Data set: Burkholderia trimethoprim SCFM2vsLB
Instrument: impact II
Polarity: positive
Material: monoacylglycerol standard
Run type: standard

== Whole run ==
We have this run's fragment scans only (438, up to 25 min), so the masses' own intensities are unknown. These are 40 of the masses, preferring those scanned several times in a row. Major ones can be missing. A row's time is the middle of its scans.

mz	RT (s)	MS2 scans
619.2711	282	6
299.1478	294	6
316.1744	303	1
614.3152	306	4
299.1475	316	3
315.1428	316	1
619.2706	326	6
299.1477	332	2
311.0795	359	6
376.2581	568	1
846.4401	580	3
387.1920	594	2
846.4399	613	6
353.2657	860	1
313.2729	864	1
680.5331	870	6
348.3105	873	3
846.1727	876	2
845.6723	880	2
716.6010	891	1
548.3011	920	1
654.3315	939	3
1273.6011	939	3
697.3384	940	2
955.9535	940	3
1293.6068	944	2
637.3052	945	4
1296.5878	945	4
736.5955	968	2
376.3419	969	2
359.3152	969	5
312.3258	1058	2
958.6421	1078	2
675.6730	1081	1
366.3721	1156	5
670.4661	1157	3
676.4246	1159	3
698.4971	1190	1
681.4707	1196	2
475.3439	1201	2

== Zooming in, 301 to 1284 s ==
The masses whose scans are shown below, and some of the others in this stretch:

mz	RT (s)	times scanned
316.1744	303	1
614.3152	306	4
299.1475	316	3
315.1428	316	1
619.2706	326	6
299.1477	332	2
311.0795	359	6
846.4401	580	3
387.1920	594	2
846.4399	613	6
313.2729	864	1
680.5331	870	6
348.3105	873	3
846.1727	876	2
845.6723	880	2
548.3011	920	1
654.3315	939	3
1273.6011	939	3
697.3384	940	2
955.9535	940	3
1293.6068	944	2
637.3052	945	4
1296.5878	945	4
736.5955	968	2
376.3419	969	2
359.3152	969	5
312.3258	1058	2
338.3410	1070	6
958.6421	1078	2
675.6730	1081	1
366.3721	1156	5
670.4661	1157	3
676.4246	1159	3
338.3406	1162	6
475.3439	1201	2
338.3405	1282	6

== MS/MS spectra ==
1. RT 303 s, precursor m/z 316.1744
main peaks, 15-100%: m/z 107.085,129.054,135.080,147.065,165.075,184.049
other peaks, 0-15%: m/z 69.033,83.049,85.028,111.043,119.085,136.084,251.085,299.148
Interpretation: Tentative composition C15H26NO6+. Another ion of the same compound would help confirm this.
Peak formulas, by exact mass: 69.033: C4H5O+; 83.049: C5H7O+; 85.028: C4H5O2+; 107.085: C8H11+; 111.043: C6H7O2+; 119.085: C9H11+; 129.054: C6H9O3+; 135.080: C9H11O+; 147.065: C6H11O4+; 165.075: C6H13O5+; 299.148: C15H23O6+ (loss of NH3)

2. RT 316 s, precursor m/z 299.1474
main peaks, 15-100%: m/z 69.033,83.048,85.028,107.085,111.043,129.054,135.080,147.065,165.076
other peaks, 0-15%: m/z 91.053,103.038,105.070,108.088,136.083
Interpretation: C15H23O6+; most likely C15H22O6 as [M+H]+. No structure assigned.
Possible structures for C15H22O6 [M+H]+ (probability): Cc1ccc(C2OCC(O)C(C(O)C(O)CO)O2)cc1C (14%); Cc1ccc(C2OC(CO)C(O)C(C(O)CO)O2)cc1C (11%); Cc1ccc(C2OCC(O)C(C(O)C(O)CO)O2)c(C)c1 (5%); other (70%)
Peak formulas, by exact mass: 69.033: C4H5O+; 83.048: C5H7O+; 85.028: C4H5O2+; 91.053: C7H7+; 103.038: C4H7O3+; 105.070: C8H9+; 107.085: C8H11+; 111.043: C6H7O2+; 129.054: C6H9O3+; 135.080: C9H11O+; 147.065: C6H11O4+; 165.076: C6H13O5+

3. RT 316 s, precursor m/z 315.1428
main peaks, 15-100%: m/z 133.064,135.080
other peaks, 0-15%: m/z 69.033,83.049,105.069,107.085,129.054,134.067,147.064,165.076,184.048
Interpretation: Precursor loses C6H12O6 to 135.080. Candidate ion formulas, none certain: C16H19N4O3+, score 0.10. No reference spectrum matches.

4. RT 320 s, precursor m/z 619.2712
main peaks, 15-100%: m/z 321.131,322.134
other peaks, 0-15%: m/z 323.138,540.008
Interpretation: Composition C30H44NaO12+; not identified further.

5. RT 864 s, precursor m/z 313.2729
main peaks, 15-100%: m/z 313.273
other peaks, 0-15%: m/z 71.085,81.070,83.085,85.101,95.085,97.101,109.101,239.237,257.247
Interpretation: Probably MG 16:0, C19H38O4, as [M+H-H2O]+.
Peak formulas, by exact mass: 71.085: C5H11+; 81.070: C6H9+; 83.085: C6H11+; 85.101: C6H13+; 95.085: C7H11+; 97.101: C7H13+; 109.101: C8H13+; 239.237: C16H31O+ (loss of C3H6O2); 257.247: C16H33O2+ (loss of C3H4O); 313.273: precursor

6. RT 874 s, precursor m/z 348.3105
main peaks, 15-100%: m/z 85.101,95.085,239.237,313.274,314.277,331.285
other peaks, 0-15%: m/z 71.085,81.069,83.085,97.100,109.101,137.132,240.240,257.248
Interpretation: C19H38O4, seen as [M+NH4]+: MG 16:0. (monoacylglycerol).
Peak formulas, by exact mass: 71.085: C5H11+; 81.069: C6H9+; 83.085: C6H11+; 85.101: C6H13+; 95.085: C7H11+; 97.100: C7H13+; 109.101: C8H13+; 137.132: C10H17+; 239.237: C16H31O+; 257.248: C16H33O2+ (loss of C3H9NO2); 313.274: C19H37O3+ (loss of H2O + NH3); 331.285: C19H39O4+ (loss of NH3)

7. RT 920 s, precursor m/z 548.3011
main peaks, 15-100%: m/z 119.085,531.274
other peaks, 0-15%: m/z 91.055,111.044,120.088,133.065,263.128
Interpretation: Precursor loses NH3 to 531.274. Candidate ion formulas, none certain: C25H46N3O8S+, score 0.15. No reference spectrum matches.

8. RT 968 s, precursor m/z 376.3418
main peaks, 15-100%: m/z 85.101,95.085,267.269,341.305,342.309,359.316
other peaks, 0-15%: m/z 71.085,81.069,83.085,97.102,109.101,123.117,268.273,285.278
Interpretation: Level 3: C21H42O4 | [M+NH4]+ | MG 18:0 or isomer. The spectrum gives chain length, not branching or attachment site. (monoacylglycerol).
Peak formulas, by exact mass: 71.085: C5H11+; 81.069: C6H9+; 83.085: C6H11+; 85.101: C6H13+; 95.085: C7H11+; 97.102: C7H13+; 109.101: C8H13+; 123.117: C9H15+; 267.269: C18H35O+; 285.278: C18H37O2+ (loss of C3H9NO2); 341.305: C21H41O3+ (loss of H2O + NH3)

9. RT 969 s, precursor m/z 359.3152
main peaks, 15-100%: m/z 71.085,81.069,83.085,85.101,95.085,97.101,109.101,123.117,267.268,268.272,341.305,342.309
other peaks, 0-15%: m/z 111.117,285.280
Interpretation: Comes out with scan 8, and the two masses fit one molecule, C21H42O4, as [M+NH4]+ there and [M+H]+ here. [M+H]+ of MG 18:0, C21H42O4; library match, given at the level the spectrum supports. Branching and the place of the chain on the backbone are not determined. Compound class: monoacylglycerol.
Peak formulas, by exact mass: 71.085: C5H11+; 81.069: C6H9+; 83.085: C6H11+; 85.101: C6H13+; 95.085: C7H11+; 97.101: C7H13+; 109.101: C8H13+; 111.117: C8H15+; 123.117: C9H15+; 267.268: C18H35O+ (loss of C3H8O3); 285.280: C18H37O2+ (loss of C3H6O2); 341.305: C21H41O3+ (loss of H2O)

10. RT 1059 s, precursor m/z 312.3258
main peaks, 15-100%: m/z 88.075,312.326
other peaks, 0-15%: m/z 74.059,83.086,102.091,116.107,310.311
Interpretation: C20H42NO+; most likely C20H41NO as [M+H]+. No structure assigned. Class: Fatty Acyls.
Possible structures for C20H41NO [M+H]+ (probability): Icosanamide, CCCCCCCCCCCCCCCCCCCC(N)=O (50%); 3,7,11,15-tetramethylhexadecanamide, CC(C)CCCC(C)CCCC(C)CCCC(C)CC(N)=O (4%); other (46%)
Peak formulas, by exact mass: 74.059: C3H8NO+; 83.086: C6H11+; 88.075: C4H10NO+; 102.091: C5H12NO+; 116.107: C6H14NO+; 312.326: precursor

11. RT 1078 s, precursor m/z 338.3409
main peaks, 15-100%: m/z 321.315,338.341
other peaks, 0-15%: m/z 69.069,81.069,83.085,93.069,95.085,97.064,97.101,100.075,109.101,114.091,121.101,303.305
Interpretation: Composition C22H44NO+; not identified further. Class: Fatty Acyls. May be an in-source fragment.
Peak formulas, by exact mass: 69.069: C5H9+; 81.069: C6H9+; 83.085: C6H11+; 93.069: C7H9+; 95.085: C7H11+; 97.064: C6H9O+; 97.101: C7H13+; 100.075: C5H10NO+; 109.101: C8H13+; 114.091: C6H12NO+; 121.101: C9H13+; 303.305: C22H39+ (loss of H2O + NH3); 321.315: C22H41O+ (loss of NH3); 338.341: precursor

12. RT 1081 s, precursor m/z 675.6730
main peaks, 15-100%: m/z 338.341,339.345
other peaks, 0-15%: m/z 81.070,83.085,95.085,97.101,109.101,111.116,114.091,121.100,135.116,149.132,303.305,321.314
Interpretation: Composition C44H87N2O2+; not identified further. Class: Fatty Acyls.
Peak formulas, by exact mass: 81.070: C6H9+; 83.085: C6H11+; 95.085: C7H11+; 97.101: C7H13+; 109.101: C8H13+; 111.116: C8H15+; 114.091: C6H12NO+; 121.100: C9H13+; 135.116: C10H15+; 149.132: C11H17+; 303.305: C22H39+; 321.314: C22H41O+; 338.341: C22H44NO+

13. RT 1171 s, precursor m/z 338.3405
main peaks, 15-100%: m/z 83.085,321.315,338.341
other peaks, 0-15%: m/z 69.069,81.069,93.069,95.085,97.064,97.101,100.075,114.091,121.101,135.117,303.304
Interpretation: C22H44NO+; most likely C22H43NO as [M+H]+. No structure assigned. Class: Fatty Acyls.
Peak formulas, by exact mass: 69.069: C5H9+; 81.069: C6H9+; 83.085: C6H11+; 93.069: C7H9+; 95.085: C7H11+; 97.064: C6H9O+; 97.101: C7H13+; 100.075: C5H10NO+; 114.091: C6H12NO+; 121.101: C9H13+; 135.117: C10H15+; 303.304: C22H39+ (loss of H2O + NH3); 321.315: C22H41O+ (loss of NH3); 338.341: precursor

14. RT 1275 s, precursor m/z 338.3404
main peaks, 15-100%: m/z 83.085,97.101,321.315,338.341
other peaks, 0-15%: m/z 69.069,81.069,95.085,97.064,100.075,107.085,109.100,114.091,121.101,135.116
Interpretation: C22H44NO+; most likely C22H43NO as [M+H]+. No structure assigned. Class: Fatty Acyls.
Peak formulas, by exact mass: 69.069: C5H9+; 81.069: C6H9+; 83.085: C6H11+; 95.085: C7H11+; 97.064: C6H9O+; 97.101: C7H13+; 100.075: C5H10NO+; 107.085: C8H11+; 109.100: C8H13+; 114.091: C6H12NO+; 121.101: C9H13+; 135.116: C10H15+; 321.315: C22H41O+ (loss of NH3); 338.341: precursor

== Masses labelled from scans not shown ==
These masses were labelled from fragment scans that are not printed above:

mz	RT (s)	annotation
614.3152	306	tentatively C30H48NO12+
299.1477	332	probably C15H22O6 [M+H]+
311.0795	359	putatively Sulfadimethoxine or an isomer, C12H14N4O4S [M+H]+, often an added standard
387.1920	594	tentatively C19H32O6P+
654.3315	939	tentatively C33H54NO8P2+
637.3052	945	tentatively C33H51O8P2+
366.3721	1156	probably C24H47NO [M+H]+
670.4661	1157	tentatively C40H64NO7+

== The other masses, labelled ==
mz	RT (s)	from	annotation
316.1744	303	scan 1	tentatively C15H26NO6+
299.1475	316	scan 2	probably C15H22O6 [M+H]+
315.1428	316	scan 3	unknown
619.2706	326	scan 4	C30H44NaO12+
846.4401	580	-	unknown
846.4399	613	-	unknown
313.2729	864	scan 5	likely MG 16:0, C19H38O4 [M+H-H2O]+
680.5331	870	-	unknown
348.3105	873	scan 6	putatively MG 16:0, C19H38O4 [M+NH4]+
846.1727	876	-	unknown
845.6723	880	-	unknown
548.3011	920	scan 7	unknown
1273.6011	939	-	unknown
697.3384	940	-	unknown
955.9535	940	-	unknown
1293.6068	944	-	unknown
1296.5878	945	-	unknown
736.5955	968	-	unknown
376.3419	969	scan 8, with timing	probably [M+NH4]+ of the molecule that gives 359.3152 (putatively MG 18:0)
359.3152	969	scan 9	putatively MG 18:0, C21H42O4 [M+H]+
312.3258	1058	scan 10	probably C20H41NO [M+H]+
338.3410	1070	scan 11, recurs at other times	C22H44NO+ (perhaps background, or a peak's tail)
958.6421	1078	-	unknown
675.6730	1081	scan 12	C44H87N2O2+
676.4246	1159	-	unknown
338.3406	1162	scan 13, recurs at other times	probably C22H43NO [M+H]+ (perhaps background, or a peak's tail)
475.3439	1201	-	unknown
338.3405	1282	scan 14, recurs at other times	probably C22H43NO [M+H]+ (perhaps background, or a peak's tail)

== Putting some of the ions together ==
- At 969 s, 2 masses probably come from one molecule, putatively MG 18:0 (C21H42O4): 359.3152 [M+H]+ and 376.3419 [M+NH4]+.